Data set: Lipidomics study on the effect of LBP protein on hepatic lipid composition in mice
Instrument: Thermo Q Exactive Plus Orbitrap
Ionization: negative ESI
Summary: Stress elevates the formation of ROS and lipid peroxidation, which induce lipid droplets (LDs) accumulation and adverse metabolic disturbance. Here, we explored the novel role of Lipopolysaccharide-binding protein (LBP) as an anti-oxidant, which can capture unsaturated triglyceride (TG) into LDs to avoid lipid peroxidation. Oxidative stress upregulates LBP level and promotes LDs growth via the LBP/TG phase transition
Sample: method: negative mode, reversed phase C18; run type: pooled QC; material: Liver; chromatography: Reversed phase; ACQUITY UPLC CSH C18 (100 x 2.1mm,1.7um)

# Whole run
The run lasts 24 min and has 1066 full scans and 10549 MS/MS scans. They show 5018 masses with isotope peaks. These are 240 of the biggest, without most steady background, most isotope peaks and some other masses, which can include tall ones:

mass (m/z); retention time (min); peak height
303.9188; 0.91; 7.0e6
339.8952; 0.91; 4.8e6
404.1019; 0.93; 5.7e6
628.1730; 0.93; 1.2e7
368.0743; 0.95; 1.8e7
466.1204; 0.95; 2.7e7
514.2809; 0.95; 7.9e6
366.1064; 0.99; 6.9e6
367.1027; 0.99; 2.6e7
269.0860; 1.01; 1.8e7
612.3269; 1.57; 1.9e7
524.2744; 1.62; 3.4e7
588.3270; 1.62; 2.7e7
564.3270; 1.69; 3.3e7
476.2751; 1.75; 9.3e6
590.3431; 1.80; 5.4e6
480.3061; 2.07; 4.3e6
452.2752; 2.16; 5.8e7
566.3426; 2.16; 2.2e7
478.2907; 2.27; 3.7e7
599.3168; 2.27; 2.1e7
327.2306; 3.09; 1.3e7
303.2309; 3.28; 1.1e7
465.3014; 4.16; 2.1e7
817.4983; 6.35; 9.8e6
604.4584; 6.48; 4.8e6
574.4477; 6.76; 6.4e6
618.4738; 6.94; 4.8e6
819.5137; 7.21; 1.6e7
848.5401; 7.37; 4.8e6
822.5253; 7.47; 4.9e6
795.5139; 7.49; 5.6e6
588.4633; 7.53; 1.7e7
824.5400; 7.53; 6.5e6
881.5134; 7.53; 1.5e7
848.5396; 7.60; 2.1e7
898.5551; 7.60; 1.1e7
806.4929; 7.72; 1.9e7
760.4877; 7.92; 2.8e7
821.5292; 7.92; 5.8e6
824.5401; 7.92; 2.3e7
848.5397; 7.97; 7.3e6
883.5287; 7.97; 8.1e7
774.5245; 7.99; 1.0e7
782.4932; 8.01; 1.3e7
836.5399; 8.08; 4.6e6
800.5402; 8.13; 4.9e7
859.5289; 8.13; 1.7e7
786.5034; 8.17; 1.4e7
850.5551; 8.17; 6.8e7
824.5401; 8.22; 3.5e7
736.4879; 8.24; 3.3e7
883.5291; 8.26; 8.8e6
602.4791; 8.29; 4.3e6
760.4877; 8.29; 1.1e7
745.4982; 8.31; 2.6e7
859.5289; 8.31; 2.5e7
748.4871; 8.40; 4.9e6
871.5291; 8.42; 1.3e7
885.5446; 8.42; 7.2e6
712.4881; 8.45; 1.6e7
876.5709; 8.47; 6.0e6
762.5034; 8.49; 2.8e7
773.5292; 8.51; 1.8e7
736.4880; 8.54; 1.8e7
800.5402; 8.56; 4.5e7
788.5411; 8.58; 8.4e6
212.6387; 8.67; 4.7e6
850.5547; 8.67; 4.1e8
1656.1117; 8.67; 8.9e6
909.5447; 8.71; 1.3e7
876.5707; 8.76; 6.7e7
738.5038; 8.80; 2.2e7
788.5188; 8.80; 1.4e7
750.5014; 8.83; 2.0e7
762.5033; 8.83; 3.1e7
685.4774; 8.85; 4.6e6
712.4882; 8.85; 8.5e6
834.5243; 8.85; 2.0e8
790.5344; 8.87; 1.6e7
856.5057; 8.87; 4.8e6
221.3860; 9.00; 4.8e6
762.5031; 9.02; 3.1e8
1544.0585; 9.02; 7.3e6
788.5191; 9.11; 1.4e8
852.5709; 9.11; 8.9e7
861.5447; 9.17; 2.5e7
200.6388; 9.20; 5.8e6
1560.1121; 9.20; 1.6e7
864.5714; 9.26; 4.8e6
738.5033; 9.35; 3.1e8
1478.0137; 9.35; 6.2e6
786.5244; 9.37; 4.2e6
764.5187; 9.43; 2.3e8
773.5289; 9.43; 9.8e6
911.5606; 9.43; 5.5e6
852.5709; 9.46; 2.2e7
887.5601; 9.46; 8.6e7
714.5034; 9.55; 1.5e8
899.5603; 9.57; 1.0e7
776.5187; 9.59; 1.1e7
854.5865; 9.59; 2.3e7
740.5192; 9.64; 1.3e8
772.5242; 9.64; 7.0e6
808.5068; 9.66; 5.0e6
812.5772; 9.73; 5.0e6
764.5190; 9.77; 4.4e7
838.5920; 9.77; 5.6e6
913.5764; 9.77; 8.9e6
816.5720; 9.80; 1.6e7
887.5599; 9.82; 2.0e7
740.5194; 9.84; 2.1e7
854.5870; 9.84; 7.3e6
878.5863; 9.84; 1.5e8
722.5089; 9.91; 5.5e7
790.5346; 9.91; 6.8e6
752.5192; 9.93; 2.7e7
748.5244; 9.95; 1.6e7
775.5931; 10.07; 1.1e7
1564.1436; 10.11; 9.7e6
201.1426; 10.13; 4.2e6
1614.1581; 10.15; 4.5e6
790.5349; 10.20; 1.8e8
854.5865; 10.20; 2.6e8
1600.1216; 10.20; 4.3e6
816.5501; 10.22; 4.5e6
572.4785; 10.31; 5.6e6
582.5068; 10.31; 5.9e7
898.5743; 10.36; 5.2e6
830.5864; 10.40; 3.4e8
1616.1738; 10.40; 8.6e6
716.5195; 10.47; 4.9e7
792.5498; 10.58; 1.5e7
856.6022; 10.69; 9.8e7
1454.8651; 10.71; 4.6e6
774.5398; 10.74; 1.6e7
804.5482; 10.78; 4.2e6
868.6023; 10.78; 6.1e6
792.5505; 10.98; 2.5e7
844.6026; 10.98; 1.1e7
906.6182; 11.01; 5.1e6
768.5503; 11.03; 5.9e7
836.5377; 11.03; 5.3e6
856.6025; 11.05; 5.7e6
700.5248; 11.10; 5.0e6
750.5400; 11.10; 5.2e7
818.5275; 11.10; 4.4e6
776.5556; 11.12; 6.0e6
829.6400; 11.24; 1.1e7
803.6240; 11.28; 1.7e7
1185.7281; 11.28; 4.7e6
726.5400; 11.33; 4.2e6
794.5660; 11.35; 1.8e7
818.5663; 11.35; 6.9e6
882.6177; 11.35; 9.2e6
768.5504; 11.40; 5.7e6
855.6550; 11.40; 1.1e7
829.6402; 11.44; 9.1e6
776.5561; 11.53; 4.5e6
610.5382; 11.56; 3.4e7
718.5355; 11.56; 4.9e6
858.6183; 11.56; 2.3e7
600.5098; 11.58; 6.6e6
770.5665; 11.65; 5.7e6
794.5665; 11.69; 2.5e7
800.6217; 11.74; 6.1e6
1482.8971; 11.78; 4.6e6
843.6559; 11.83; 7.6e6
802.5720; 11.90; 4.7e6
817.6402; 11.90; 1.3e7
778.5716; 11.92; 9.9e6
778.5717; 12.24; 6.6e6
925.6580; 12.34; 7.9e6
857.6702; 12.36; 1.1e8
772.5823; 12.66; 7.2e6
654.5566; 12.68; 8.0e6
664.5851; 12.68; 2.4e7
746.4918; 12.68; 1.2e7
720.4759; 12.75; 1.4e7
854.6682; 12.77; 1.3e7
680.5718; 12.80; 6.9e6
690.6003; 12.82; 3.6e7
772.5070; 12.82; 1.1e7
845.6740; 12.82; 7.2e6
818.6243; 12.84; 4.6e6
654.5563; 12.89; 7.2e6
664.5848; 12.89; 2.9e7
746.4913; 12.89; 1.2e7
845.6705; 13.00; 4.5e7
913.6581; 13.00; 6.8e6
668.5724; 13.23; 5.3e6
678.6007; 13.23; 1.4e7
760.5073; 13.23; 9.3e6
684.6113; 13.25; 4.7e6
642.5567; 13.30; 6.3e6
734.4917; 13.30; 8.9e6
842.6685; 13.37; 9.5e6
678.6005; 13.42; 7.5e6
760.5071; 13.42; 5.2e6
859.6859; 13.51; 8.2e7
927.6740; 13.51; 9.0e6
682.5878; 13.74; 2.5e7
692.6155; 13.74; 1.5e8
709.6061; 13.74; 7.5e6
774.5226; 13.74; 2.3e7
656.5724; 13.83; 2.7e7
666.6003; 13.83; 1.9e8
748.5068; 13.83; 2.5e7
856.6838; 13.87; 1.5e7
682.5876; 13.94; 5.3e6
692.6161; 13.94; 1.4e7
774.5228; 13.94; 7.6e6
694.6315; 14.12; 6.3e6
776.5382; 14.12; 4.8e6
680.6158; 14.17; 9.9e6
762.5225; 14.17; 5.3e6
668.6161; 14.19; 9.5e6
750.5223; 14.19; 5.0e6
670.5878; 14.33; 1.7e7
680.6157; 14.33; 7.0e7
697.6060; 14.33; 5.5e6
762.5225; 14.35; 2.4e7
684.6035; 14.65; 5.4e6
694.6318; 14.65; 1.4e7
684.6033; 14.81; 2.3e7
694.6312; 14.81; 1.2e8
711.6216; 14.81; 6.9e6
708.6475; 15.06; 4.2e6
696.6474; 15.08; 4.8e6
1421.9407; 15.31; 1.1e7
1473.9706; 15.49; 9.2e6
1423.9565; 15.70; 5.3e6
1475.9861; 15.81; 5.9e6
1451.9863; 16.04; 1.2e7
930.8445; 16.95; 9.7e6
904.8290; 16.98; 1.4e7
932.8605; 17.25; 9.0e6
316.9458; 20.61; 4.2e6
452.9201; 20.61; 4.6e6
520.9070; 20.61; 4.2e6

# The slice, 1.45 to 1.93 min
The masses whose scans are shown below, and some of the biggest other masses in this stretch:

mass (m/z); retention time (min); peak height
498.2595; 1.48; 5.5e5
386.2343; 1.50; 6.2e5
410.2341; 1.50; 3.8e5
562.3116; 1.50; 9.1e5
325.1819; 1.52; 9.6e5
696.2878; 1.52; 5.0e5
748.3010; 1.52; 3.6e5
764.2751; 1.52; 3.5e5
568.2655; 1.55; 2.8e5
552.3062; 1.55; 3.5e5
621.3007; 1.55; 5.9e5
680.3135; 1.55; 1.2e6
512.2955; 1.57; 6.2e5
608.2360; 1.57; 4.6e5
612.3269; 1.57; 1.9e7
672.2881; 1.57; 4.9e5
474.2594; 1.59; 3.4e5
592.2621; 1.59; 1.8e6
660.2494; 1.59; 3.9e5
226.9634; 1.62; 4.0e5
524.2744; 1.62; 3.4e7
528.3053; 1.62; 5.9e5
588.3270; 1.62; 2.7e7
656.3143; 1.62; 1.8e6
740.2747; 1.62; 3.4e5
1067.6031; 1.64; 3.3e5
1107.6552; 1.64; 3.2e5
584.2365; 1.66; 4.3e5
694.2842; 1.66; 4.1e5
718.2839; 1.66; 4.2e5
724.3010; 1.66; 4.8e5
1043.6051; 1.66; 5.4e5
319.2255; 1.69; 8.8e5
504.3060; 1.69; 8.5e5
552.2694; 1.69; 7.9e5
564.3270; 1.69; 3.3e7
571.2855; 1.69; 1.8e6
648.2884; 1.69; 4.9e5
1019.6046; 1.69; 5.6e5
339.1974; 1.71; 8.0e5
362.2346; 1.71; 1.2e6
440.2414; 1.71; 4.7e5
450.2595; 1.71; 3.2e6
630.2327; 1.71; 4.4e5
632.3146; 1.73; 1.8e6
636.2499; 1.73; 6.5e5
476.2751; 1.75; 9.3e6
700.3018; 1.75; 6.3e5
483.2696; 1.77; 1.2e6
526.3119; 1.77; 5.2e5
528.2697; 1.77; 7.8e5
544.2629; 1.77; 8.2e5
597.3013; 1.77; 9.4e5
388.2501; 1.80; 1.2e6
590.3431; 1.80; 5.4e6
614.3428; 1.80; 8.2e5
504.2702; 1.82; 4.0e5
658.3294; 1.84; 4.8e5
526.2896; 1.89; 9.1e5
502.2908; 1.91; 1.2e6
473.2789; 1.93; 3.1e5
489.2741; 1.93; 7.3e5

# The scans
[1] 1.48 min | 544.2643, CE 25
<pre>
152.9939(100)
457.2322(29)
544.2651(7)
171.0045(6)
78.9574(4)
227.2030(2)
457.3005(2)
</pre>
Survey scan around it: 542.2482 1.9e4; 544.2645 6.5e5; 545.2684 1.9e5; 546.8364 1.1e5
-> Composition C26H43NO9P-; not identified further. Confidence 0.99. Likely class: Glycerophospholipids.
Peak formulas, by exact mass:
544.2651: precursor
457.2322: C23H38O7P- loss of C3H5NO2
171.0045: C3H8O6P-
152.9939: C3H6O5P-

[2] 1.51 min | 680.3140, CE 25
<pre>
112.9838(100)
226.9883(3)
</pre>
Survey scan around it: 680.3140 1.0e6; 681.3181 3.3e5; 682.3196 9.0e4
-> Composition C32H52NNaO11P-; not identified further. This ion alone may not settle the call. Confidence 0.97.
Peak formulas, by exact mass:
112.9838: C2H2NaO4-

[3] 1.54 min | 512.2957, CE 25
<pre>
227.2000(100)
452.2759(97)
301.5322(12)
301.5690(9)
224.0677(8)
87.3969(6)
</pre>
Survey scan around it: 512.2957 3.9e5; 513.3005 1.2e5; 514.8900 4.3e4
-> A weak lead: LPC 14:0, C22H46NO7P, [M+HCOO]-. Confidence 0.67.
Peak formulas, by exact mass:
452.2759: C21H43NO7P- loss of C2H4O2
227.2000: C14H27O2-
224.0677: C7H15NO5P-

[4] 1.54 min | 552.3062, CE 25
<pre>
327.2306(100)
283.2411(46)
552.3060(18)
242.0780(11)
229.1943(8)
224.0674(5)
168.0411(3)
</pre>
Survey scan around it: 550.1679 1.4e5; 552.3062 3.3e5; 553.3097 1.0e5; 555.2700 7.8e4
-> Composition C29H47NO7P-; not identified further. Confidence 0.97. Likely class: Glycerophospholipids.
Peak formulas, by exact mass:
552.3060: precursor
327.2306: C22H31O2-
283.2411: C21H31-
242.0780: C7H17NO6P-
229.1943: C17H25-
224.0674: C7H15NO5P-

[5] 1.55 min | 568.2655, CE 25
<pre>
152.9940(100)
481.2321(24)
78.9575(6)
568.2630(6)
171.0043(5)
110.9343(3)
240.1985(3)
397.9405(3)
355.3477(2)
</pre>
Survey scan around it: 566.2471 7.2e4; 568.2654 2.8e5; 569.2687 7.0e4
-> Composition C28H43NO9P-; not identified further. Confidence 1.00. Likely class: Glycerophospholipids.
Peak formulas, by exact mass:
568.2630: precursor
481.2321: C25H38O7P- loss of C3H5NO2
171.0043: C3H8O6P-
152.9940: C3H6O5P-
78.9575: O3P-

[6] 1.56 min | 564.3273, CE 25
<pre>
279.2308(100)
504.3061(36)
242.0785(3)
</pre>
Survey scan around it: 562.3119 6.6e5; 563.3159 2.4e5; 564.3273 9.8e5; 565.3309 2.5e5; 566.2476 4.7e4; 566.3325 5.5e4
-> C27H51NO9P-; most likely C26H50NO7P as [M+HCOO]-. No structure assigned. Confidence 1.00. Likely class: Glycerophospholipids.
Peak formulas, by exact mass:
504.3061: C25H47NO7P- loss of C2H4O2
279.2308: C18H31O2-

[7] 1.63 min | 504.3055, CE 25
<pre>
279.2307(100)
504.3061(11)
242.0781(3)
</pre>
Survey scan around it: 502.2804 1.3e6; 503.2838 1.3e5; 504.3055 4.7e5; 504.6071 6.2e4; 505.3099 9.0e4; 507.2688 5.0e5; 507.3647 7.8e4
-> Comes out with scan 6, which has this ion among its fragments, so it may be a piece broken off in the ion source. Going by this scan only: C25H47NO7P-; most likely C25H48NO7P as [M-H]-. No structure assigned. Confidence 0.99. Likely class: Glycerophospholipids.
Ranked candidates for C25H48NO7P [M-H]-:
CCCCCC=CCC=CCCCCCCCC(=O)OCC(O)COP(=O)(O)OCCN(C)C (in silico) 0.13
CCCCCC=CCC=CCCCCCCCC(=O)OC(CO)COP(=O)(O)OCCN(C)C 0.13
something else 0.74
Peak formulas, by exact mass:
504.3061: precursor
279.2307: C18H31O2-

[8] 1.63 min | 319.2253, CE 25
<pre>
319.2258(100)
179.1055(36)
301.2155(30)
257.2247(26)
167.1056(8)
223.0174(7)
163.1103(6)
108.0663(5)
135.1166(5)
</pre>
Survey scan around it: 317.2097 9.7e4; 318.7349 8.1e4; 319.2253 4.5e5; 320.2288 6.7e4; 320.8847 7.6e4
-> [M-H]- of FA 20:4;O, C20H32O3; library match, given at the level the spectrum supports.
Peak formulas, by exact mass:
319.2258: precursor
301.2155: C20H29O2- loss of H2O
257.2247: C19H29- loss of CH2O3
179.1055: C11H15O2- loss of C9H16O
167.1056: C10H15O2- loss of C10H16O

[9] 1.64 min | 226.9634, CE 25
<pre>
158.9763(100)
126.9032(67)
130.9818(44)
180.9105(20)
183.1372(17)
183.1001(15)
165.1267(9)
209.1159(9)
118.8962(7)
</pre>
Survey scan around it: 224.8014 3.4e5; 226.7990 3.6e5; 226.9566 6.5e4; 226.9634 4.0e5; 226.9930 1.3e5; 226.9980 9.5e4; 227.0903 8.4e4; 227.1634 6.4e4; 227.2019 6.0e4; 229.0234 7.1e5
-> Reads as inorganic or metal-containing ion. Confidence 0.80. The spectrum may be mixed.

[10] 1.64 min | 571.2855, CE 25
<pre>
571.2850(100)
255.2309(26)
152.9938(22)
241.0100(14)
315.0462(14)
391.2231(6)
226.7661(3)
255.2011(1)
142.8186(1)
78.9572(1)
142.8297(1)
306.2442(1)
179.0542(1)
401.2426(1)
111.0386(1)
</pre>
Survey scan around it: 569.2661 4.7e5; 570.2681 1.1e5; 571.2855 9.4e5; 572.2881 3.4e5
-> lysophosphatidylinositol; LPI 16:0; C25H49O12P; [M-H]-.
Peak formulas, by exact mass:
571.2850: precursor
391.2231: C19H36O6P- loss of C6H12O6
315.0462: C9H16O10P-
255.2309: C16H31O2-
241.0100: C6H10O8P-
152.9938: C3H6O5P-

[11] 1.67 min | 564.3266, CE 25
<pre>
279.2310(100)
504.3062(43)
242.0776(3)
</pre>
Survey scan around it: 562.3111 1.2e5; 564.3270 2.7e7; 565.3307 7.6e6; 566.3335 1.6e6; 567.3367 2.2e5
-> C27H51NO9P-; most likely C26H50NO7P as [M+HCOO]-. No structure assigned. Confidence 1.00.
Peak formulas, by exact mass:
504.3062: C25H47NO7P- loss of C2H4O2
279.2310: C18H31O2-

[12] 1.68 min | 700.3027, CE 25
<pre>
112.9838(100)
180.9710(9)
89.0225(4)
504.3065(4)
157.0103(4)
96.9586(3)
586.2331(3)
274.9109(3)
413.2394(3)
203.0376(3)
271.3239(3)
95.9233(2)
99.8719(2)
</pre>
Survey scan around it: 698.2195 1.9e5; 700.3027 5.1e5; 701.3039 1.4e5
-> Tentative composition C31H50F3NO11P-. This ion alone may not settle the call. Confidence 0.67.
Peak formulas, by exact mass:
180.9710: CH4F2O6P-

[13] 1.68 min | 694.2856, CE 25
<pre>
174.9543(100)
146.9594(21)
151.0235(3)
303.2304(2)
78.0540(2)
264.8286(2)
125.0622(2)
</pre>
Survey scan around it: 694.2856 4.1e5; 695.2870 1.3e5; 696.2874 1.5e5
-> Ranked ion formulas (unconfirmed): C37H45ClN3O8- 0.09.

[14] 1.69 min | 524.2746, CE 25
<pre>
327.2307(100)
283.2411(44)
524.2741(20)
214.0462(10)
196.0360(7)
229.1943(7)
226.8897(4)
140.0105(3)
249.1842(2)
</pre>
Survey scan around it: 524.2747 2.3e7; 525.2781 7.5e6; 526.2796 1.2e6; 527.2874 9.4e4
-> [M-H]- of LPE 22:6, C27H44NO7P (rule-based lipid annotation). The chain is known only by its carbons and double bonds.
Peak formulas, by exact mass:
524.2741: precursor
327.2307: C22H31O2- loss of C5H12NO5P
283.2411: C21H31-
229.1943: C17H25-
214.0462: C5H13NO6P-
196.0360: C5H11NO5P-

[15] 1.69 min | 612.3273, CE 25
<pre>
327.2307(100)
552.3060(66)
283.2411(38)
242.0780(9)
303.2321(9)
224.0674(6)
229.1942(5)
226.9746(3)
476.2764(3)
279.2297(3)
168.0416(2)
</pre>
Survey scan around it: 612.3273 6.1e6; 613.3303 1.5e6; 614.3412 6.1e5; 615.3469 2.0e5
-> [M+HCOO]- of LPC 22:6, C30H50NO7P (rule-based lipid annotation).
Peak formulas, by exact mass:
552.3060: C29H47NO7P- loss of C2H4O2
327.2307: C22H31O2-
283.2411: C21H31-
242.0780: C7H17NO6P-
229.1942: C17H25-
224.0674: C7H15NO5P-

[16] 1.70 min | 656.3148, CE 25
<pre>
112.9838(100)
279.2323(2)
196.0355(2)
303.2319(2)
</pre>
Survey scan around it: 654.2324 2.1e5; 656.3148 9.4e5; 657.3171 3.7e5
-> Composition C30H52NNaO11P-; not identified further. This ion alone may not settle the call. Confidence 0.98.
Peak formulas, by exact mass:
112.9838: C2H2NaO4-

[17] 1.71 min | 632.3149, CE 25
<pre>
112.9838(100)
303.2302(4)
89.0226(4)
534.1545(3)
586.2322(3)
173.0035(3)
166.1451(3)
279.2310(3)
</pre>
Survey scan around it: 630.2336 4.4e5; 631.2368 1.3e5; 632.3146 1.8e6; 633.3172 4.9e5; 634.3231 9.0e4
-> Elutes with scan 6, and together they fit one molecule, C26H50NO7P, as [M+HCOO]- there and [M+HCOO+HCOONa]- here. So this ion is probably C28H52NNaO11P-.
Peak formulas, by exact mass:
303.2302: C20H31O2-
112.9838: C2H2NaO4-

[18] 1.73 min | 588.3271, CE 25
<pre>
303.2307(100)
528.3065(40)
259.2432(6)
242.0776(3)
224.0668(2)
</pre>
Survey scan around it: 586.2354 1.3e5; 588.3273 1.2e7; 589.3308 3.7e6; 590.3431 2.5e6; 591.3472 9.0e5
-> LPC 20:4, C28H50NO7P, [M+HCOO]-; lysophosphatidylcholine by its class-specific fragments.
Peak formulas, by exact mass:
528.3065: C27H47NO7P- loss of C2H4O2
303.2307: C20H31O2-

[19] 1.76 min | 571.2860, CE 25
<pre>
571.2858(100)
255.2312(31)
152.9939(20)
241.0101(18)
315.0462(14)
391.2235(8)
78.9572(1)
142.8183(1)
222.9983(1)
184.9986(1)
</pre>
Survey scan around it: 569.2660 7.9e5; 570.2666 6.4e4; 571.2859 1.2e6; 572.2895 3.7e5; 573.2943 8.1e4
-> [M-H]- of LPI 16:0, C25H49O12P (rule-based lipid annotation).
Peak formulas, by exact mass:
571.2858: precursor
391.2235: C19H36O6P- loss of C6H12O6
315.0462: C9H16O10P-
255.2312: C16H31O2-
241.0101: C6H10O8P-
152.9939: C3H6O5P-

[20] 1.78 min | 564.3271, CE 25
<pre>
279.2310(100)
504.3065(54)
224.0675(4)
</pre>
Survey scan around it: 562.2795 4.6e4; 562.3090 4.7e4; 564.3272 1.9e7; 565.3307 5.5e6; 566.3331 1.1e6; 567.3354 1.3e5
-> [M+HCOO]- of LPC 18:2, C26H50NO7P (rule-based lipid annotation). The chain is known only by its carbons and double bonds.
Peak formulas, by exact mass:
504.3065: C25H47NO7P- loss of C2H4O2
279.2310: C18H31O2-
224.0675: C7H15NO5P-

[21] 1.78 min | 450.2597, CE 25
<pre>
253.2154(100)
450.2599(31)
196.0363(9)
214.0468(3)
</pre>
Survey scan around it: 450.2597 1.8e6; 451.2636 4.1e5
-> LPE 16:1, C21H42NO7P, [M-H]-; lysophosphatidylethanolamine by its class-specific fragments. Double-bond position and branching are not determined.
Peak formulas, by exact mass:
450.2599: precursor
253.2154: C16H29O2- loss of C5H12NO5P
196.0363: C5H11NO5P-

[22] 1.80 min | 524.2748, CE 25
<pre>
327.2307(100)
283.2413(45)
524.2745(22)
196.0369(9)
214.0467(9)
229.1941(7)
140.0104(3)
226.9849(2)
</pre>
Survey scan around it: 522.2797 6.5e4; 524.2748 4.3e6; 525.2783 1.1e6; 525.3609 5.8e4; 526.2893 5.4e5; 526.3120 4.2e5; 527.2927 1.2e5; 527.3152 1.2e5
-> Level 3: LPE 22:6 | C27H44NO7P | [M-H]-.
Peak formulas, by exact mass:
524.2745: precursor
327.2307: C22H31O2- loss of C5H12NO5P
283.2413: C21H31-
229.1941: C17H25-
214.0467: C5H13NO6P-
196.0369: C5H11NO5P-

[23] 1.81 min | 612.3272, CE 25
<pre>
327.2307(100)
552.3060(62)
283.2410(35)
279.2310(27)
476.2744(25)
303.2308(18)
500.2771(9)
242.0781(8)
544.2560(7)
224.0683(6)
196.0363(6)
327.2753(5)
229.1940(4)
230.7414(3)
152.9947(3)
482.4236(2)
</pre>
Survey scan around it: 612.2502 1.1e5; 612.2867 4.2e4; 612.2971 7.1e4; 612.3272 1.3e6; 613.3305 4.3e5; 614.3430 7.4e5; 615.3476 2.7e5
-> LPC 22:6, C30H50NO7P, [M+HCOO]-; lysophosphatidylcholine by its class-specific fragments. The chain is known only by its carbons and double bonds.
Peak formulas, by exact mass:
552.3060: C29H47NO7P- loss of C2H4O2
476.2744: C23H43NO7P- loss of C8H8O2
327.2307: C22H31O2-
303.2308: C20H31O2-
283.2410: C21H31-
279.2310: C18H31O2-
242.0781: C7H17NO6P-
229.1940: C17H25-
224.0683: C7H15NO5P-
196.0363: C5H11NO5P-

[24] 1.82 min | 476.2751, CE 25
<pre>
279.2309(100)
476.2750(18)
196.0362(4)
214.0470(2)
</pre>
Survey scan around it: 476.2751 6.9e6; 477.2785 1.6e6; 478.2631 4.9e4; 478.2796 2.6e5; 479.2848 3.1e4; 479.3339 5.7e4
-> C23H43NO7P-; most likely C23H44NO7P as [M-H]-. No structure assigned. Confidence 1.00. Likely class: Glycerophospholipids.
Peak formulas, by exact mass:
476.2750: precursor
279.2309: C18H31O2- loss of C5H12NO5P

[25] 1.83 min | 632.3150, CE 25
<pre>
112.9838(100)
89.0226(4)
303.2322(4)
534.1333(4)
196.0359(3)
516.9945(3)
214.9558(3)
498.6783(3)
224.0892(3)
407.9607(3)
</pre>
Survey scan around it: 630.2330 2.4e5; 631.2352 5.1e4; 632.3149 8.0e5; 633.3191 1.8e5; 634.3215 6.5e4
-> Comes out with scan 20, and together they fit one molecule, C26H50NO7P, as [M+HCOO]- there and [M+HCOO+HCOONa]- here. That would make the ion C28H52NNaO11P-.
Peak formulas, by exact mass:
112.9838: C2H2NaO4-

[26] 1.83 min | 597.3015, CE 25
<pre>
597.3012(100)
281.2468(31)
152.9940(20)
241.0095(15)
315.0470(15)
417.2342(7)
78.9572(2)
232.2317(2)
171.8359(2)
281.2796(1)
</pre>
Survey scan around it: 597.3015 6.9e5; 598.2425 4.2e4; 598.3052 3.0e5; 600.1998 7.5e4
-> Lipid: LPI 18:1 (C27H51O12P, [M-H]-). The chain is known only by its carbons and double bonds.
Peak formulas, by exact mass:
597.3012: precursor
315.0470: C9H16O10P-
281.2468: C18H33O2-
241.0095: C6H10O8P-
152.9940: C3H6O5P-

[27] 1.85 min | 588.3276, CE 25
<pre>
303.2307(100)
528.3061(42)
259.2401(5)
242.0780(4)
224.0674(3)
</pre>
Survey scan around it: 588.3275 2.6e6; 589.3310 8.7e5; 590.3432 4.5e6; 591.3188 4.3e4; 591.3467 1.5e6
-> LPC 20:4, C28H50NO7P, [M+HCOO]-; lysophosphatidylcholine by its class-specific fragments.
Peak formulas, by exact mass:
528.3061: C27H47NO7P- loss of C2H4O2
303.2307: C20H31O2-
242.0780: C7H17NO6P-

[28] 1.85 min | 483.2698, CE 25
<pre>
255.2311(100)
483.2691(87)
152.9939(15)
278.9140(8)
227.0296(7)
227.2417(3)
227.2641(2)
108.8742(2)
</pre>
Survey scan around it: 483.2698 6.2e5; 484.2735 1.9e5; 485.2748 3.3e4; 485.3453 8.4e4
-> Lipid: LPG 16:0 (C22H45O9P, [M-H]-). Branching and the place of the chain on the backbone are not determined.
Peak formulas, by exact mass:
483.2691: precursor
255.2311: C16H31O2-
152.9939: C3H6O5P-

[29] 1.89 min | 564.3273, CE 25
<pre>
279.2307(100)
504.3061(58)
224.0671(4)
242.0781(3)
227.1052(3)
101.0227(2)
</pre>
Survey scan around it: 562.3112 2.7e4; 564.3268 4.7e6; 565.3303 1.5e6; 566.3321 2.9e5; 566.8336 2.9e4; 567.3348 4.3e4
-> LPC 18:2, C26H50NO7P, [M+HCOO]-; lysophosphatidylcholine by its class-specific fragments. The chain is known only by its carbons and double bonds.
Peak formulas, by exact mass:
504.3061: C25H47NO7P- loss of C2H4O2
279.2307: C18H31O2-
224.0671: C7H15NO5P-

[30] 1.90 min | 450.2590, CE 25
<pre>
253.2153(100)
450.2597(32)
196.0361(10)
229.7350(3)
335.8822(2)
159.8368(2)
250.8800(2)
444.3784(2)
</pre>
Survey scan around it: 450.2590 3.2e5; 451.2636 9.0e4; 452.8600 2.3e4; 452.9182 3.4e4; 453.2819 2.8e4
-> [M-H]- of LPE 16:1, C21H42NO7P (rule-based lipid annotation). The chain is known only by its carbons and double bonds.
Peak formulas, by exact mass:
450.2597: precursor
253.2153: C16H29O2- loss of C5H12NO5P
196.0361: C5H11NO5P-

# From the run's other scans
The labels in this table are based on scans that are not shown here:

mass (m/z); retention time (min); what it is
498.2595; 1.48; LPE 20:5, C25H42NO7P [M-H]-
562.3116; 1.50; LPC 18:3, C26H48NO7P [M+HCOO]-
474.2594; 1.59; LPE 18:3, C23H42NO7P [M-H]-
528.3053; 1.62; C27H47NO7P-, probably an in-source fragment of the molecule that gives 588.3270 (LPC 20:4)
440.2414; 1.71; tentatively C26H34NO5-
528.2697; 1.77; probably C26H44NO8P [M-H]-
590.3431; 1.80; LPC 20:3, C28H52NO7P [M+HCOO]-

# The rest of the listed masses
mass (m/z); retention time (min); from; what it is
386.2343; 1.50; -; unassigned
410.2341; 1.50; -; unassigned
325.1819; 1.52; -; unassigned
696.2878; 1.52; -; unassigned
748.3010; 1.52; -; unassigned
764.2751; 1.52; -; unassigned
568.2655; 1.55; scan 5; C28H43NO9P-
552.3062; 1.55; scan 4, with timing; C29H47NO7P-, probably an in-source fragment of the molecule that gives 612.3269 (LPC 22:6)
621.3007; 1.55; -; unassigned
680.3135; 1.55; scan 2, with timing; probably [M+HCOO+HCOONa]- of the molecule that gives 612.3269 (LPC 22:6)
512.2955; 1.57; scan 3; tentatively LPC 14:0, C22H46NO7P [M+HCOO]-
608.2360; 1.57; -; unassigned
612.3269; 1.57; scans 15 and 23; LPC 22:6, C30H50NO7P [M+HCOO]-
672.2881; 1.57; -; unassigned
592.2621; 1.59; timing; probably [M-H+HCOONa]- of the molecule that gives 524.2744 (LPE 22:6)
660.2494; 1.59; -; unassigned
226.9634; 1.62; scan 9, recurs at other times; probably an inorganic or metal-containing ion (perhaps background, or a peak's tail)
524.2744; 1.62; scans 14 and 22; LPE 22:6, C27H44NO7P [M-H]-
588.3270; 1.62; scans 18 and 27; LPC 20:4, C28H50NO7P [M+HCOO]-
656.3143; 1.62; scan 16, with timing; probably [M+HCOO+HCOONa]- of the molecule that gives 588.3270 (LPC 20:4)
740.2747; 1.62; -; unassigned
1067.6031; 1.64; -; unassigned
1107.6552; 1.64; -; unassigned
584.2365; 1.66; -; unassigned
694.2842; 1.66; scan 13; unassigned
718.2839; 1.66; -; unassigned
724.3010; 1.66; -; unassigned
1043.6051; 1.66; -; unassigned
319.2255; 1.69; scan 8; putatively FA 20:4;O, C20H32O3 [M-H]-
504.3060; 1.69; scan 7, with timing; C25H47NO7P-, probably an in-source fragment of the molecule that gives 564.3270 (LPC 18:2)
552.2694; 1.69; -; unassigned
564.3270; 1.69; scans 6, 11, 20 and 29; LPC 18:2, C26H50NO7P [M+HCOO]-
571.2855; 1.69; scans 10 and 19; LPI 16:0, C25H49O12P [M-H]-
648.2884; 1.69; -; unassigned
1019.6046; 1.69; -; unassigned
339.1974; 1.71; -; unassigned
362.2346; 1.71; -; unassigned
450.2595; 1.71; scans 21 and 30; LPE 16:1, C21H42NO7P [M-H]-
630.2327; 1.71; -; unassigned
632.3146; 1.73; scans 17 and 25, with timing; probably [M+HCOO+HCOONa]- of the molecule that gives 564.3270 (LPC 18:2)
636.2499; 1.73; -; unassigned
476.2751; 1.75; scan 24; probably C23H44NO7P [M-H]-
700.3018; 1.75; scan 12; tentatively C31H50F3NO11P-
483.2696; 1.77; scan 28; LPG 16:0, C22H45O9P [M-H]-
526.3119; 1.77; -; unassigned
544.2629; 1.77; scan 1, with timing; C26H43NO9P-, though it may just be [M-H+HCOONa]- of the molecule that gives 476.2751 (C23H44NO7P)
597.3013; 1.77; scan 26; LPI 18:1, C27H51O12P [M-H]-
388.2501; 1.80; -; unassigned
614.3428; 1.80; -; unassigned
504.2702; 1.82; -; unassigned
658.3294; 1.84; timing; probably [M+HCOO+HCOONa]- of the molecule that gives 590.3431 (LPC 20:3)
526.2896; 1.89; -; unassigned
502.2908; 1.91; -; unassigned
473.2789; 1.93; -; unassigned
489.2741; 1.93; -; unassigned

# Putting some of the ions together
- At 1.57 min, 3 masses probably come from one molecule, LPC 22:6 (C30H50NO7P): 612.3269 [M+HCOO]-, 680.3135 [M+HCOO+HCOONa]- and 552.3062 fragment.
- At 1.62 min, 2 masses probably come from one molecule, LPE 22:6 (C27H44NO7P): 524.2744 [M-H]- and 592.2621 [M-H+HCOONa]-.
- At 1.62 min, 3 masses probably come from one molecule, LPC 20:4 (C28H50NO7P): 588.3270 [M+HCOO]-, 656.3143 [M+HCOO+HCOONa]- and 528.3053 fragment.
- At 1.69 min, 3 masses probably come from one molecule, LPC 18:2 (C26H50NO7P): 564.3270 [M+HCOO]-, 632.3146 [M+HCOO+HCOONa]- and 504.3060 fragment.
- At 1.80 min, 2 masses probably come from one molecule, LPC 20:3 (C28H52NO7P): 590.3431 [M+HCOO]- and 658.3294 [M+HCOO+HCOONa]-.